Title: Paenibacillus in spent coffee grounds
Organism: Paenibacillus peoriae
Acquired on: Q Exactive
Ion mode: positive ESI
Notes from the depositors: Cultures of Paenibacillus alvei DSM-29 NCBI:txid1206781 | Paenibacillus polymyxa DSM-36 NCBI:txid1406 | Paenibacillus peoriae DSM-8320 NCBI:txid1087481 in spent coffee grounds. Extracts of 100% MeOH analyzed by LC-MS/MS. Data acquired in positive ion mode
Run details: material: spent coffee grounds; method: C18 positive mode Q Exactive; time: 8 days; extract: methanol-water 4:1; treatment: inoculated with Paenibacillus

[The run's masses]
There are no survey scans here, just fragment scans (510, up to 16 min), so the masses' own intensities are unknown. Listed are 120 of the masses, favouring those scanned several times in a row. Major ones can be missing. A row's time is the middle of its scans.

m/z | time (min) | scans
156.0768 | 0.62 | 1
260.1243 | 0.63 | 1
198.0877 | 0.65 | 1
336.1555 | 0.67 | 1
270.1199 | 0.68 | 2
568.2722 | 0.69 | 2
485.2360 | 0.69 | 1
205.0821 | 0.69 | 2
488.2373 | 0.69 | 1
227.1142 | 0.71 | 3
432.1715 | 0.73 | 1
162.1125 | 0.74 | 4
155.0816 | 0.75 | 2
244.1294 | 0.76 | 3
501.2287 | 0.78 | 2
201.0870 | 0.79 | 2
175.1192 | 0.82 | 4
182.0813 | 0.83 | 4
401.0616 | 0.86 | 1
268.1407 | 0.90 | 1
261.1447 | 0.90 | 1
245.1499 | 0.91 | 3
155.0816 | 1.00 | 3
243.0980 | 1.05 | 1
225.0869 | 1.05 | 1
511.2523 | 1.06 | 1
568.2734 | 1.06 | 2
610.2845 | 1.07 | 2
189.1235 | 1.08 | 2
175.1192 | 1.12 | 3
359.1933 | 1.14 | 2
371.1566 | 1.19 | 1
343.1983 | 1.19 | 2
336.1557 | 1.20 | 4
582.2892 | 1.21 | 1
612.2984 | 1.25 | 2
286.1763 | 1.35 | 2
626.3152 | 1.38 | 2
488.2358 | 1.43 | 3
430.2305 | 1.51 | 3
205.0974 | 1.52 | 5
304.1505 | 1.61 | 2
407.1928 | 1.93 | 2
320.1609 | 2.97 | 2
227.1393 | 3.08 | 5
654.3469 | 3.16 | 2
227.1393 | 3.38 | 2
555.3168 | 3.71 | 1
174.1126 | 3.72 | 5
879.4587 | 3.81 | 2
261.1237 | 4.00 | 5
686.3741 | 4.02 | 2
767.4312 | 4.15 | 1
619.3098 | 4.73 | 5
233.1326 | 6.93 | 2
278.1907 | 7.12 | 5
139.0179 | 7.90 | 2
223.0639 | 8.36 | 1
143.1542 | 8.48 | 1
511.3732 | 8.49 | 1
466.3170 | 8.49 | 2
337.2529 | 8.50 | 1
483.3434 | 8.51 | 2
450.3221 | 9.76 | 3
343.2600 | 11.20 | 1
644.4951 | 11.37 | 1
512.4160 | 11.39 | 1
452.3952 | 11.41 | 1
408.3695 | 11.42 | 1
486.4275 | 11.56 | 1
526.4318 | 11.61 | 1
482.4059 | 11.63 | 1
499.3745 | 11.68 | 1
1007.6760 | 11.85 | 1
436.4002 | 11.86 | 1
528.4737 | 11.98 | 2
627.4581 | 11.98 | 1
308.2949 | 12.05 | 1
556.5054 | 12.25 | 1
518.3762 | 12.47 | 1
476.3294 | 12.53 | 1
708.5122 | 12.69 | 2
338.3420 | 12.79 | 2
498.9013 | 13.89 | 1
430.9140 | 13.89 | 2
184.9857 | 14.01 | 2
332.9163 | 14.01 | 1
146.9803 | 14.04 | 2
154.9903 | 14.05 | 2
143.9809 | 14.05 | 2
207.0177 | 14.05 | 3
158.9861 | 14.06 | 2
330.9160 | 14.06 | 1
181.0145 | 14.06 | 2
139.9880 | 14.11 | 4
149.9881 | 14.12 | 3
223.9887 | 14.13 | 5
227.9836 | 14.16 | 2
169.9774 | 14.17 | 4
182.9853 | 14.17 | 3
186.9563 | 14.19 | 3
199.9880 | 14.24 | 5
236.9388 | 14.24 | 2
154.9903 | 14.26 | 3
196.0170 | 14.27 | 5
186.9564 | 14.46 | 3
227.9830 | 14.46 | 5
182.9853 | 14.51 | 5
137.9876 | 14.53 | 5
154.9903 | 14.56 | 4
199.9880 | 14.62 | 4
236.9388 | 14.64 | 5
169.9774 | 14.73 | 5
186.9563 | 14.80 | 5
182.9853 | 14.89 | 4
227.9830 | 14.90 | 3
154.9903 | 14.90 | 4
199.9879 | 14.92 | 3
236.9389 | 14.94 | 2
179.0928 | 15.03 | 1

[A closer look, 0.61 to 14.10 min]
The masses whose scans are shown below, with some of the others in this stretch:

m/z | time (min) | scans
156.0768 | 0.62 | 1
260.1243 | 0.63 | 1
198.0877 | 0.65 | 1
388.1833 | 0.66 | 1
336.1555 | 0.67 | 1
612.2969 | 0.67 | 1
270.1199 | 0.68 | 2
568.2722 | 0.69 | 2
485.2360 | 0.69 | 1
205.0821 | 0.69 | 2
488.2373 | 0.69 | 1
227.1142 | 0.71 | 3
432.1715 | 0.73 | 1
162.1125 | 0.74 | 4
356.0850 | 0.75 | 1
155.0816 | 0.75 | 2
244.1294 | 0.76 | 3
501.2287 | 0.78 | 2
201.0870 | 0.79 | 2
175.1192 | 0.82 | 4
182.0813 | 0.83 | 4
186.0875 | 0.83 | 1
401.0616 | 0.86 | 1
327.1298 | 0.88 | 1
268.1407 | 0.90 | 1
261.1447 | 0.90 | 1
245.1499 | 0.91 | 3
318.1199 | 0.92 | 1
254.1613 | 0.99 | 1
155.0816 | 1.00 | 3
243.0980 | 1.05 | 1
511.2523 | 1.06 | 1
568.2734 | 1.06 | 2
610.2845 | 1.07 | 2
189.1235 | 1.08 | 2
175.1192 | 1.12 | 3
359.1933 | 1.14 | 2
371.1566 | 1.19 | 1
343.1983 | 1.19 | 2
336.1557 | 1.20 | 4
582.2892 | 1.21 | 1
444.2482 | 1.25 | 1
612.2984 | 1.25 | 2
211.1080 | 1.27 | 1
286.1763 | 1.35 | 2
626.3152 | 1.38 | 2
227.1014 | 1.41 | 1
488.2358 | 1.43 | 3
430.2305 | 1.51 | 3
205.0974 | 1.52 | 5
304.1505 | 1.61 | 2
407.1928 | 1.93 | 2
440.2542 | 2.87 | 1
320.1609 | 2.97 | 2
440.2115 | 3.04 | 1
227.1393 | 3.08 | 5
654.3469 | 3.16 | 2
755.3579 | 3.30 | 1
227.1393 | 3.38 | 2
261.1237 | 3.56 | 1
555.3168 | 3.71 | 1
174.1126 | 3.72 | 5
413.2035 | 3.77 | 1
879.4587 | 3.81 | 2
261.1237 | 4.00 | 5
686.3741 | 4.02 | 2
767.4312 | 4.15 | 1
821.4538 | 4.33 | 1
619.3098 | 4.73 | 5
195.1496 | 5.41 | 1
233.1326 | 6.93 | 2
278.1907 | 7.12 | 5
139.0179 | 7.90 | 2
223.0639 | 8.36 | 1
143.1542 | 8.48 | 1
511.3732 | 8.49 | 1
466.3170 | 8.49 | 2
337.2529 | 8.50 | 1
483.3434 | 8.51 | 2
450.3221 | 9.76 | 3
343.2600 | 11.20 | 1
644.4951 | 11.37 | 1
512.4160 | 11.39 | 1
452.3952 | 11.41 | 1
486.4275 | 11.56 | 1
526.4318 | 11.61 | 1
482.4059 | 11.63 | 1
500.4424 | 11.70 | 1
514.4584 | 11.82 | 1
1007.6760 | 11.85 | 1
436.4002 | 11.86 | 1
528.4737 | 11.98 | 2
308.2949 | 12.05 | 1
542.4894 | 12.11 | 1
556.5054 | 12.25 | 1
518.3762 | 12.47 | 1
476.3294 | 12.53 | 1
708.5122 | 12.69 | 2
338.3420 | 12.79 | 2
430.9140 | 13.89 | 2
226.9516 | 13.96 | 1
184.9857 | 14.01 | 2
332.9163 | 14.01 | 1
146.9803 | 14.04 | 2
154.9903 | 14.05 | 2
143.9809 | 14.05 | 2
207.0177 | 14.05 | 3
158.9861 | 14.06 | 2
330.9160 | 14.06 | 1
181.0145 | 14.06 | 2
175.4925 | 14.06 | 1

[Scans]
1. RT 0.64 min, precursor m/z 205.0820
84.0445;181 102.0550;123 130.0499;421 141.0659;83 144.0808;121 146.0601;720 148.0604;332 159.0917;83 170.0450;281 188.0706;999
Precursor loses H2O + NH3 to 170.0450, C2H5NO2 to 130.0499. Fragments: 148.0604 C5H10NO4+, 130.0499 C5H8NO3+. Ion formula C7H13N2O5+; adduct and structure open. Some main peaks are unassigned, so the spectrum may be mixed.

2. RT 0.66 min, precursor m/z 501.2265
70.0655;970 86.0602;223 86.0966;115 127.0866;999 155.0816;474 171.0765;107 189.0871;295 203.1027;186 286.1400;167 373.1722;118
Low-mass fragments fit 155.0816 C7H11N2O2+, 127.0866 C6H11N2O+, 86.0966 C5H12N+, 86.0602 C4H8NO+, 70.0655 C4H8N+. Commonly read as 70.0655 (proline immonium), though other structures fit.

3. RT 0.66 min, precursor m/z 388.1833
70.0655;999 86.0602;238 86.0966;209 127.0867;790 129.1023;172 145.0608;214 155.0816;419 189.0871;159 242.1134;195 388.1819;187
Fragment formulas: 155.0816 C7H11N2O2+, 127.0867 C6H11N2O+, 70.0655 C4H8N+. Likely formula C15H25N5O7 ([M+H]+, ion C15H26N5O7+). (p = 0.77) Likely class: Polypeptides.

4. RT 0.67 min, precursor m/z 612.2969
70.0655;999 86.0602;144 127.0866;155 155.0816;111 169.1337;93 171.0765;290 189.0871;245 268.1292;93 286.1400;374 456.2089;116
Best ion formula, uncertain: C26H42N7O10+. (p = 0.78)

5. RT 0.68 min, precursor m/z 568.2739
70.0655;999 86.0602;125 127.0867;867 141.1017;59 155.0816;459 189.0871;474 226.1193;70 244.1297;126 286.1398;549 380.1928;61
Assigned ions: 286.1398 C12H20N3O5+, 189.0871 C7H13N2O4+, 127.0867 C6H11N2O+, 70.0655 C4H8N+. Tentatively CC(NC(=O)C1CCCN1C(=O)CN)C(=O)NCC(=O)N1CCCC1C(=O)N1CC(O)CC1C(=O)NCC(=O)O or a related isomer (C24H37N7O9, [M+H]+). (p = 0.61) Likely class: Polypeptides.

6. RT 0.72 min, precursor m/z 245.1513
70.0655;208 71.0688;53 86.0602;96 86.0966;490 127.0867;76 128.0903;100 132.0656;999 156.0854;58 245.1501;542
Low-mass fragments fit 132.0656 C5H10NO3+, 127.0867 C6H11N2O+, 86.0966 C5H12N+, 86.0602 C4H8NO+, 70.0655 C4H8N+. Commonly read as 86.0966 (leucine or isoleucine immonium), 70.0655 (proline immonium), though other structures fit.

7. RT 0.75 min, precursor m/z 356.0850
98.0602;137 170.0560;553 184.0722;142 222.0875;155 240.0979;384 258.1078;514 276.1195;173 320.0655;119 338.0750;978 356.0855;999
Precursor loses H2O to 338.0750, HPO3 to 276.1195, H3PO4 to 258.1078. Low-mass fragments fit 170.0560 C6H8N3O3+, 98.0602 C5H8NO+. Candidate ion formulas, none certain: C10H19N3O9P+ 0.33; C12H19KN3O7+ 0.19.

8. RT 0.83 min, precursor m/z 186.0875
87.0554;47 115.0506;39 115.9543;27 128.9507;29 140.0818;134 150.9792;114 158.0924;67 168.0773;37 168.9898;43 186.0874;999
Precursor loses H2O to 168.0773, CO to 158.0924, CH2O2 to 140.0818. Assigned ions: 158.0924 C6H12N3O2+, 140.0818 C6H10N3O+. Best ion formula, uncertain: C7H12N3O3+. (p = 0.83)

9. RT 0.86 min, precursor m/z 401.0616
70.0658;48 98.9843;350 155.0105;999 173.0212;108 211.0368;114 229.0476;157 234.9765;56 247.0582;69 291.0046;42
Assigned product ions: 247.0582 C6H16O8P+, 229.0476 C6H14O7P+, 211.0368 C6H12O6P+, 173.0212 C3H10O6P+, 155.0105 C3H8O5P+, 98.9843 H4O4P+. Tentatively bis(glycerophospho)glycerol, O=P(O)(OCC(O)CO)OCC(O)COP(=O)(O)OCC(O)CO (C9H22O13P2, [M+H]+). (p = 0.62).
Chance of each structure for C9H22O13P2 [M+H]+:
bis(glycerophospho)glycerol, O=P(O)(OCC(O)CO)OCC(O)COP(=O)(O)OCC(O)CO 62%
O=P(O)(OCC(O)CO)OP(=O)(OCC(O)CO)OCC(O)CO 8%
other 30%

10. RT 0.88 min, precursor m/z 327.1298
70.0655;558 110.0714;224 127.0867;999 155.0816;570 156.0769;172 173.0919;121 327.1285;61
Low-mass fragments fit 156.0769 C6H10N3O2+, 155.0816 C7H11N2O2+, 127.0867 C6H11N2O+, 110.0714 C5H8N3+, 70.0655 C4H8N+. Commonly read as 110.0714 (histidine immonium), 70.0655 (proline immonium), though other structures fit. Candidate ion formulas, none certain: C13H19N4O6+ 0.67. If right, neutral C13H18N4O6, [M+H]+.

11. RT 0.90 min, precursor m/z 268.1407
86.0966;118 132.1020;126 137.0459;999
Likely formula C11H17N5O3 ([M+H]+, ion C11H18N5O3+). (p = 0.90) Likely class: Carboxylic acids and derivatives.

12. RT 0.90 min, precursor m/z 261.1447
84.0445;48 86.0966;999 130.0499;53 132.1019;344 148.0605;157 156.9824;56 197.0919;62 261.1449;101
Precursor loses C5H7NO3 to 132.1019. [M+H]+ of C11H20N2O5; probably Leu-Glu, CC(C)CC(N)C(=O)NC(CCC(=O)O)C(=O)O or a near isomer. (p = 0.85) Likely class: Carboxylic acids and derivatives.

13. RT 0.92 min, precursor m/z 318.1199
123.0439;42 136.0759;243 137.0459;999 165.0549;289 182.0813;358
Low-mass fragments fit 137.0459 C5H5N4O+, 136.0759 C8H10NO+. Commonly read as 136.0759 (tyrosine immonium), though other structures fit. Candidate ion formulas, none certain: C14H16N5O4+ 0.81; C14H24NO3S2+ 0.19. If right, neutral C14H15N5O4, [M+H]+.

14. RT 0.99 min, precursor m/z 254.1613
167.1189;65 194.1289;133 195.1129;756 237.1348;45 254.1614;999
Peaks explained: 237.1348 C11H17N4O2+, 195.1129 C10H15N2O2+, 194.1289 C10H16N3O+, 167.1189 C9H15N2O+. Tentatively Verpacamide A, NC(N)=NCCCC1NC(=O)C2CCCN2C1=O or a related isomer (C11H19N5O2, [M+H]+). (p = 0.60) Likely class: Carboxylic acids and derivatives.

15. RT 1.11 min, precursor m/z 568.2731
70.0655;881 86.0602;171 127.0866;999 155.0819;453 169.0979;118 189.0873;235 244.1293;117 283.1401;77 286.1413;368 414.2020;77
Tentatively CC(NC(=O)C1CCCN1C(=O)CN)C(=O)NCC(=O)N1CCCC1C(=O)N1CC(O)CC1C(=O)NCC(=O)O or a related isomer (C24H37N7O9, [M+H]+). (p = 0.60) Likely class: Polypeptides.

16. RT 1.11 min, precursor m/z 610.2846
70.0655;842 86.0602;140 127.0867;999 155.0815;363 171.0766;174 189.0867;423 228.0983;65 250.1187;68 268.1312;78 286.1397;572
Tentatively NCC(=O)N1CCCC1C(=O)N1CC(O)CC1C(=O)NCC(=O)N1CCCC1C(=O)N1CC(O)CC1C(=O)NCC(=O)O or a related isomer (C26H39N7O10, [M+H]+). (p = 0.55) Likely class: Carboxylic acids and derivatives.

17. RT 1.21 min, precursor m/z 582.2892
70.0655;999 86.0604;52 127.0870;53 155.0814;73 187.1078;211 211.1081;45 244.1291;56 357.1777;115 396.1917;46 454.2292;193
Peaks explained: 187.1078 C8H15N2O3+, 70.0655 C4H8N+. Best ion formula, uncertain: C25H40N7O9+. (p = 0.57)

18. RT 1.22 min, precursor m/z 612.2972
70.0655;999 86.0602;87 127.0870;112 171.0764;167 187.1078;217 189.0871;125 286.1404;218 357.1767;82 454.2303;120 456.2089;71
Likely formula C26H41N7O10 ([M+H]+, ion C26H42N7O10+). (p = 0.81) Likely class: Polypeptides.

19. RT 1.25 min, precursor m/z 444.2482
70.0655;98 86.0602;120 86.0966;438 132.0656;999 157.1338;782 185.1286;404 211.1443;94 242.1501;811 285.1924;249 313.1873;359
Low-mass fragments fit 157.1338 C8H17N2O+, 132.0656 C5H10NO3+, 86.0966 C5H12N+, 86.0602 C4H8NO+, 70.0655 C4H8N+. Commonly read as 86.0966 (leucine or isoleucine immonium), though other structures fit.

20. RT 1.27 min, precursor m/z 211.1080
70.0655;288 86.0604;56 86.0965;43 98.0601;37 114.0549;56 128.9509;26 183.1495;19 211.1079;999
Fragment formulas: 114.0549 C5H8NO2+, 86.0604 C4H8NO+, 70.0655 C4H8N+. Tentatively Cyclic-Pro-hyp, O=C1C2CC(O)CN2C(=O)C2CCCN12 or a related isomer (C10H14N2O3, [M+H]+). (p = 0.53)

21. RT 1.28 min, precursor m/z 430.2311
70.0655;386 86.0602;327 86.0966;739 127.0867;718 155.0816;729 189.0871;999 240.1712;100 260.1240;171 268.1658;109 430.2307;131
Assigned ions: 189.0871 C7H13N2O4+, 155.0816 C7H11N2O2+, 127.0867 C6H11N2O+, 86.0966 C5H12N+. Likely formula C18H31N5O7 ([M+H]+, ion C18H32N5O7+). (p = 0.75). Likely class: Polypeptides.
Chance of each structure for C18H31N5O7 [M+H]+:
CC(C)CC(NC(=O)C1CCCN1C(=O)CN)C(=O)NCC(=O)NC(CO)C(=O)O 7%
CCC(C)C(NC(=O)C1CCCN1C(=O)CN)C(=O)NCC(=O)NC(CO)C(=O)O 4%
other 89%

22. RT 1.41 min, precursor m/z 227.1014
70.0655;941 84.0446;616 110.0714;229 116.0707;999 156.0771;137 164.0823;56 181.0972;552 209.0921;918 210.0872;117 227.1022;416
Likely formula C10H14N2O4 ([M+H]+, ion C10H15N2O4+). (p = 0.78) Likely class: Carboxylic acids and derivatives.

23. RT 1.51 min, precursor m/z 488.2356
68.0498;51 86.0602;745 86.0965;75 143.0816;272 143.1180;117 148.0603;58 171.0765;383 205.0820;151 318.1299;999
Tentatively CC(C)CC(NC(=O)CN)C(=O)N1CC(O)CC1C(=O)NCC(=O)NC(CCC(=O)O)C(=O)O or a related isomer (C20H33N5O9, [M+H]+). (p = 0.52). Likely class: Carboxylic acids and derivatives.
Chance of each structure for C20H33N5O9 [M+H]+:
CC(C)CC(NC(=O)CN)C(=O)N1CC(O)CC1C(=O)NCC(=O)NC(CCC(=O)O)C(=O)O 38%
CCC(C)C(NC(=O)CN)C(=O)N1CC(O)CC1C(=O)NCC(=O)NC(CCC(=O)O)C(=O)O (in silico) 4%
other 58%

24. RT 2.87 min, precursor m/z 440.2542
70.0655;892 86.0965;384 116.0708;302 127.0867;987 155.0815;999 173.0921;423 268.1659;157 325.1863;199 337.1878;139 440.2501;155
Low-mass fragments fit 173.0921 C7H13N2O3+, 155.0815 C7H11N2O2+, 127.0867 C6H11N2O+, 86.0965 C5H12N+, 70.0655 C4H8N+. Commonly read as 86.0965 (leucine or isoleucine immonium), 70.0655 (proline immonium), though other structures fit.

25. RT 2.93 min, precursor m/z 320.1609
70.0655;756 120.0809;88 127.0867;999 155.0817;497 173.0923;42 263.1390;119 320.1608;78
[M+H]+ of C16H21N3O4; probably Gly-Pro-Phe, NCC(=O)N1CCCC1C(=O)NC(Cc1ccccc1)C(=O)O or a near isomer. (p = 0.78) Likely class: Polypeptides.

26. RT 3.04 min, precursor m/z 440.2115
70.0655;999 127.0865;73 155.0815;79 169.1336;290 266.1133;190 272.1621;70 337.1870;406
Low-mass fragments fit 169.1336 C9H17N2O+, 155.0815 C7H11N2O2+, 127.0865 C6H11N2O+, 70.0655 C4H8N+. Commonly read as 70.0655 (proline immonium), though other structures fit.

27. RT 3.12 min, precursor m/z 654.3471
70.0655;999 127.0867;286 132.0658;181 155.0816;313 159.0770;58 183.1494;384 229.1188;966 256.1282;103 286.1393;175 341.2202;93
Likely formula C29H47N7O10 ([M+H]+, ion C29H48N7O10+). (p = 0.80) Likely class: Polypeptides.

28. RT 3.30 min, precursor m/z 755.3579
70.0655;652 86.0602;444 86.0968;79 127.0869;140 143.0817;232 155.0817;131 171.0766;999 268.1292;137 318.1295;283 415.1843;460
Low-mass fragments fit 171.0766 C7H11N2O3+, 143.0817 C6H11N2O2+, 127.0869 C6H11N2O+, 86.0602 C4H8NO+, 70.0655 C4H8N+. Commonly read as 70.0655 (proline immonium), though other structures fit.

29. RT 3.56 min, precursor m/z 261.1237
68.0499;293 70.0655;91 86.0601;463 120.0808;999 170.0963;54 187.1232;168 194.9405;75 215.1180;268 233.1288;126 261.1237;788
Precursor loses CO to 233.1288, CH2O2 to 215.1180, C2H2O3 to 187.1232. [M+H]+ of C14H16N2O3; probably cyclo(-L-Phe-D-6-Hyp), O=C1C(Cc2ccccc2)N=C(O)C2(O)CCCN12 or a near isomer. (p = 0.73) Likely class: Carboxylic acids and derivatives.

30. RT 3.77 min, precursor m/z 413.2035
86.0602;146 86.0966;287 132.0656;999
Fragment formulas: 132.0656 C5H10NO3+, 86.0966 C5H12N+, 86.0602 C4H8NO+. Likely formula C18H28N4O7 ([M+H]+, ion C18H29N4O7+). (p = 0.76)

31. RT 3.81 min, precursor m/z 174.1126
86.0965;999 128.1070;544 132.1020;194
Precursor loses C2H2O to 132.1020, CH2O2 to 128.1070. Tentatively N-acetyl-l-leucine, CC(=O)NC(CC(C)C)C(=O)O or a related isomer (C8H15NO3, [M+H]+). (p = 0.64)

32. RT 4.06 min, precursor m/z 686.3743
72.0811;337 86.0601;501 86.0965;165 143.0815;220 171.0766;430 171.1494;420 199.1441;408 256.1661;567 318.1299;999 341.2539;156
Likely formula C30H51N7O11 ([M+H]+, ion C30H52N7O11+). (p = 0.77)

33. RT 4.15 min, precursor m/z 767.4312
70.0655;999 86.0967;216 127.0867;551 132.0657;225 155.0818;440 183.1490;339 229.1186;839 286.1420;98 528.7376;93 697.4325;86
Low-mass fragments fit 155.0818 C7H11N2O2+, 132.0657 C5H10NO3+, 127.0867 C6H11N2O+, 86.0967 C5H12N+, 70.0655 C4H8N+. Commonly read as 86.0967 (leucine or isoleucine immonium), 70.0655 (proline immonium), though other structures fit.

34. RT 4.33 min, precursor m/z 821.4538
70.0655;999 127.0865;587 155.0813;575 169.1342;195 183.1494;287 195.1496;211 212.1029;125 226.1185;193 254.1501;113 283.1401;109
Low-mass fragments fit 169.1342 C9H17N2O+, 155.0813 C7H11N2O2+, 127.0865 C6H11N2O+, 70.0655 C4H8N+. Commonly read as 70.0655 (proline immonium), though other structures fit.

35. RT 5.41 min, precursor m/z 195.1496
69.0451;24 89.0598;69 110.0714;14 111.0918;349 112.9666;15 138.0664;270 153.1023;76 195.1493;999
Precursor loses C3H6 to 153.1023. Best ion formula, uncertain: C11H19N2O+. (p = 0.84)

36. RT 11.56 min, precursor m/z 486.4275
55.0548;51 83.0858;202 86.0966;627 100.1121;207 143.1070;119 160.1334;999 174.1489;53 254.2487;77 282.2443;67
Candidate ion formulas, none certain: C27H56N3O4+ 0.67. If right, neutral C27H55N3O4, [M+H]+. If C27H56N3O4+: fragments: 160.1334 C8H18NO2+, 86.0966 C5H12N+.

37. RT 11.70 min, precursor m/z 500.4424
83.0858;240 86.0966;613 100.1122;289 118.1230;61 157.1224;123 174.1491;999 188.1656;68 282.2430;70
Low-mass fragments fit 174.1491 C9H20NO2+, 157.1224 C9H17O2+, 100.1122 C6H14N+, 86.0966 C5H12N+, 83.0858 C6H11+. Commonly read as 86.0966 (leucine or isoleucine immonium), though other structures fit. Candidate ion formulas, none certain: C28H58N3O4+ 0.29.

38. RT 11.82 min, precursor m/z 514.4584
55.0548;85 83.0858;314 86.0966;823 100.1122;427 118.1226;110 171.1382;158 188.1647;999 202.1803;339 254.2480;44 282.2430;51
Low-mass fragments fit 171.1382 C10H19O2+, 118.1226 C6H16NO+, 100.1122 C6H14N+, 86.0966 C5H12N+, 83.0858 C6H11+. Commonly read as 86.0966 (leucine or isoleucine immonium), though other structures fit. Candidate ion formulas, none certain: C29H60N3O4+ 0.25.

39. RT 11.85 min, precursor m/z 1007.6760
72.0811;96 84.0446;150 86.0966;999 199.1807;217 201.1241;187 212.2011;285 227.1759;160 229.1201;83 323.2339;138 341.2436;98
Assigned ions: 227.1759 C12H23N2O2+, 212.2011 C13H26NO+, 201.1241 C9H17N2O3+, 199.1807 C11H23N2O+, 86.0966 C5H12N+, 84.0446 C4H6NO+. Tentatively Lichenysin G13, CCC(C)CCCCCCC1CC(=O)NC(CCC(N)=O)C(=O)NC(CC(C)C)C(=O)NC(CC(C)C)C(=O)NC(C(C)C)C(=O)NC(CC(=O)O)C(=O)NC(CC(C)C)C(=O)NC(C(C)CC)C(=O)O1 or a related isomer (C51H90N8O12, [M+H]+). (p = 0.51)

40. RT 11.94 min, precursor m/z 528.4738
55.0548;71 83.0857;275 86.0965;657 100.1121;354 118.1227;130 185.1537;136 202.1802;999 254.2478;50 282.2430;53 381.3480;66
Low-mass fragments fit 118.1227 C6H16NO+, 100.1121 C6H14N+, 86.0965 C5H12N+, 83.0857 C6H11+, 55.0548 C4H7+. Commonly read as 86.0965 (leucine or isoleucine immonium), though other structures fit. Candidate ion formulas, none certain: C30H62N3O4+ 0.34.

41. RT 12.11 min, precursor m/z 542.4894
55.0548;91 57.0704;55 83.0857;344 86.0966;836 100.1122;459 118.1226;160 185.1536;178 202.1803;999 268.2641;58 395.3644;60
Low-mass fragments fit 118.1226 C6H16NO+, 100.1122 C6H14N+, 86.0966 C5H12N+, 83.0857 C6H11+, 55.0548 C4H7+. Commonly read as 86.0966 (leucine or isoleucine immonium), though other structures fit. Candidate ion formulas, none certain: C31H64N3O4+ 0.27.

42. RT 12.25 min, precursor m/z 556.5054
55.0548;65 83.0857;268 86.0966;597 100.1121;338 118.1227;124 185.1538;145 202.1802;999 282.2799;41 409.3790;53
Low-mass fragments fit 118.1227 C6H16NO+, 100.1121 C6H14N+, 86.0966 C5H12N+, 83.0857 C6H11+, 55.0548 C4H7+. Commonly read as 86.0966 (leucine or isoleucine immonium), though other structures fit. Candidate ion formulas, none certain: C32H66N3O4+ 0.34.

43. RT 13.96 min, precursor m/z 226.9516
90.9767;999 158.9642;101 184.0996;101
Reads as salt cluster ion. (p = 0.80)

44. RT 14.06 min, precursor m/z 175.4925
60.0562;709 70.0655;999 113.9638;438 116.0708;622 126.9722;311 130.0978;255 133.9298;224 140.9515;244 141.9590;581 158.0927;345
Unknown.

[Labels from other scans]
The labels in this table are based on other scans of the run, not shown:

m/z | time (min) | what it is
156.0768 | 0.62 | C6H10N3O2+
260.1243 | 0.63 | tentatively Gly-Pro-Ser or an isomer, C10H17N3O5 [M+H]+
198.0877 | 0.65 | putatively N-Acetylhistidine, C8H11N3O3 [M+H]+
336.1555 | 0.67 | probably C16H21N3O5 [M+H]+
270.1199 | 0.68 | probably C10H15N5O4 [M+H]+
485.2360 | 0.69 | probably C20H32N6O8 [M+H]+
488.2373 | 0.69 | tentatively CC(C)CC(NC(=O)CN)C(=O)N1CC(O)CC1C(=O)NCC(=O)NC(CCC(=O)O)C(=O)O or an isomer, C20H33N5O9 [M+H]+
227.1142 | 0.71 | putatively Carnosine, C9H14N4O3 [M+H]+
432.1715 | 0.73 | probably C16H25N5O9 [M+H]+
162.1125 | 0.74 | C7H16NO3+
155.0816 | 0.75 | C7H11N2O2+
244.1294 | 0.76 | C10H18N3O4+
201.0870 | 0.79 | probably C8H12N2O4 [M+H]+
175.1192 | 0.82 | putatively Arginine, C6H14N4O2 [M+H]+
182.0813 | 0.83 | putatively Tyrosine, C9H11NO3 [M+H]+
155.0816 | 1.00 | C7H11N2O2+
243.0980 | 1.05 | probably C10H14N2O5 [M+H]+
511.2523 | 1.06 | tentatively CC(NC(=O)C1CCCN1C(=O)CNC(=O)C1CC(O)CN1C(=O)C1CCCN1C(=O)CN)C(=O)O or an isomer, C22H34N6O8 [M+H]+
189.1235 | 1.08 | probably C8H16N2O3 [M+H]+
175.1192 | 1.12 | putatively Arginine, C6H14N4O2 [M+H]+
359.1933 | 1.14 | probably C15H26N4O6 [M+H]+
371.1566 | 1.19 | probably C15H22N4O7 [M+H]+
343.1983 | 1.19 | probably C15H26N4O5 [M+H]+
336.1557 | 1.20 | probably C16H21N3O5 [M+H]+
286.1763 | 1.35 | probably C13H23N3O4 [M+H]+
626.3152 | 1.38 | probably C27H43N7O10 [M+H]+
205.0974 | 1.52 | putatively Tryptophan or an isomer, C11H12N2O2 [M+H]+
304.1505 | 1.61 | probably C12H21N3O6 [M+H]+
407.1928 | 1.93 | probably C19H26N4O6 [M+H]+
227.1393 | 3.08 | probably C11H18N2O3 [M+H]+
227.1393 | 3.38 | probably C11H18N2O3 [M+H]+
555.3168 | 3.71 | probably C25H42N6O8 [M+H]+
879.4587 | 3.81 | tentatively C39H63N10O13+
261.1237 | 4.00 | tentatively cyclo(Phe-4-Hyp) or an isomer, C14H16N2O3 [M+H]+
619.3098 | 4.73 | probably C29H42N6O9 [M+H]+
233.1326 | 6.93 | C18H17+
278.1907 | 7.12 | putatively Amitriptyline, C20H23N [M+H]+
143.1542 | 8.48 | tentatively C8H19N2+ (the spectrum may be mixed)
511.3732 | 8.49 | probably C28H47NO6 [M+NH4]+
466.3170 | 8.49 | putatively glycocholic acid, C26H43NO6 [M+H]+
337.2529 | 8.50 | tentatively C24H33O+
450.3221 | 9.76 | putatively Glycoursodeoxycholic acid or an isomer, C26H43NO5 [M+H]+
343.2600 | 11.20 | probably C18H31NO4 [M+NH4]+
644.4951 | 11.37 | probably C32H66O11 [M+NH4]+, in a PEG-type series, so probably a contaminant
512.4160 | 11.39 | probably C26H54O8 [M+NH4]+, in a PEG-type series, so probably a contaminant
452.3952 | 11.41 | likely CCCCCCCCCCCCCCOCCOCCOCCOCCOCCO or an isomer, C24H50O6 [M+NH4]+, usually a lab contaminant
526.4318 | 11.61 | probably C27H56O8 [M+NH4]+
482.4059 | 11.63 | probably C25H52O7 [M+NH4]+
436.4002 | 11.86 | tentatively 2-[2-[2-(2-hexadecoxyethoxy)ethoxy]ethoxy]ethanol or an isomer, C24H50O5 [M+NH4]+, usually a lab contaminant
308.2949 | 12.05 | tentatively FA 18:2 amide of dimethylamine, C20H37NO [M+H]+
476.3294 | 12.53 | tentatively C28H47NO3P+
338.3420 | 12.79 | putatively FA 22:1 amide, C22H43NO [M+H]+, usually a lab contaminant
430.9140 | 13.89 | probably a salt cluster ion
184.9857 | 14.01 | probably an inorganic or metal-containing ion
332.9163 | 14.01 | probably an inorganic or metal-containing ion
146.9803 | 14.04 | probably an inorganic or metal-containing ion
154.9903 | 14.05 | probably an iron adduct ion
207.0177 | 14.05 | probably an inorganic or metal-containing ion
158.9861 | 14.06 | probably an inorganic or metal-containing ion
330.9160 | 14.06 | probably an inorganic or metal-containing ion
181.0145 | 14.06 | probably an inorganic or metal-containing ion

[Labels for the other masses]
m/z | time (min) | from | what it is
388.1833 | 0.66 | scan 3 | probably C15H25N5O7 [M+H]+
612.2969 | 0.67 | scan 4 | tentatively C26H42N7O10+
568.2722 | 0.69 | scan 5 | tentatively CC(NC(=O)C1CCCN1C(=O)CN)C(=O)NCC(=O)N1CCCC1C(=O)N1CC(O)CC1C(=O)NCC(=O)O or an isomer, C24H37N7O9 [M+H]+
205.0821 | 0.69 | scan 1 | probably C7H13N2O5+ (the spectrum may be mixed)
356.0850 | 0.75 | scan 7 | unknown
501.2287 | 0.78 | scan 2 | unknown
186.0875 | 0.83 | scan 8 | tentatively C7H12N3O3+
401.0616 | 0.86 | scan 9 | tentatively bis(glycerophospho)glycerol, C9H22O13P2 [M+H]+
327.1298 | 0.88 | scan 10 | unknown
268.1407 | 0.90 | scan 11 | probably C11H17N5O3 [M+H]+
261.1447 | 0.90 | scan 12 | likely Leu-Glu or an isomer, C11H20N2O5 [M+H]+
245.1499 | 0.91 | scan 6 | unknown
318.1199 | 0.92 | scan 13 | unknown
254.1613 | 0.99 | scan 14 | tentatively Verpacamide A or an isomer, C11H19N5O2 [M+H]+
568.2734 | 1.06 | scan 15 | tentatively CC(NC(=O)C1CCCN1C(=O)CN)C(=O)NCC(=O)N1CCCC1C(=O)N1CC(O)CC1C(=O)NCC(=O)O or an isomer, C24H37N7O9 [M+H]+
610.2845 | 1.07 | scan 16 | tentatively NCC(=O)N1CCCC1C(=O)N1CC(O)CC1C(=O)NCC(=O)N1CCCC1C(=O)N1CC(O)CC1C(=O)NCC(=O)O or an isomer, C26H39N7O10 [M+H]+
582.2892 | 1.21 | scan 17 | tentatively C25H40N7O9+
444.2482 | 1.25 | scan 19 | unknown
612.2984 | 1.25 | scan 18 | probably C26H41N7O10 [M+H]+
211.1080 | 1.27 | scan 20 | tentatively Cyclic-Pro-hyp or an isomer, C10H14N2O3 [M+H]+
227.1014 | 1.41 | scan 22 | probably C10H14N2O4 [M+H]+
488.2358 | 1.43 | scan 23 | tentatively CC(C)CC(NC(=O)CN)C(=O)N1CC(O)CC1C(=O)NCC(=O)NC(CCC(=O)O)C(=O)O or an isomer, C20H33N5O9 [M+H]+
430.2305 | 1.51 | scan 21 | probably C18H31N5O7 [M+H]+
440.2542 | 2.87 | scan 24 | unknown
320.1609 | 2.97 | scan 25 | likely Gly-Pro-Phe or an isomer, C16H21N3O4 [M+H]+
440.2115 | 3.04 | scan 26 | unknown
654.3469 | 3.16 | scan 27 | probably C29H47N7O10 [M+H]+
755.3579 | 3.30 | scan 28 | unknown
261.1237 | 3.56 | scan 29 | likely cyclo(-L-Phe-D-6-Hyp) or an isomer, C14H16N2O3 [M+H]+
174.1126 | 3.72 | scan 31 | tentatively N-acetyl-l-leucine or an isomer, C8H15NO3 [M+H]+
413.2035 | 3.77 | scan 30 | probably C18H28N4O7 [M+H]+
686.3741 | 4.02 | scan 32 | probably C30H51N7O11 [M+H]+
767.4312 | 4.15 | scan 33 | unknown
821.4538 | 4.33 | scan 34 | unknown
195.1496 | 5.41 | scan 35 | tentatively C11H19N2O+
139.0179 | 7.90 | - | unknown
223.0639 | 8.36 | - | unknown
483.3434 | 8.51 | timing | probably [M+NH4]+ of the molecule that gives 466.3170 (putatively glycocholic acid)
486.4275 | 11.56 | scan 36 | unknown
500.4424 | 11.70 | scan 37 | unknown
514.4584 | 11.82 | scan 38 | unknown
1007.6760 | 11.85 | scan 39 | tentatively Lichenysin G13 or an isomer, C51H90N8O12 [M+H]+
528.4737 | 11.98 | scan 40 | unknown
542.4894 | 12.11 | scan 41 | unknown
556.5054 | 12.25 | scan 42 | unknown
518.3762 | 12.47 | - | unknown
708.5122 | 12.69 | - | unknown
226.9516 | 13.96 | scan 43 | probably a salt cluster ion
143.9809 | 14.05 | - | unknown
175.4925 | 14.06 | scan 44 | unknown

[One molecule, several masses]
- At 8.49 min, 2 masses probably come from one molecule, putatively glycocholic acid (C26H43NO6): 466.3170 [M+H]+ and 483.3434 [M+NH4]+.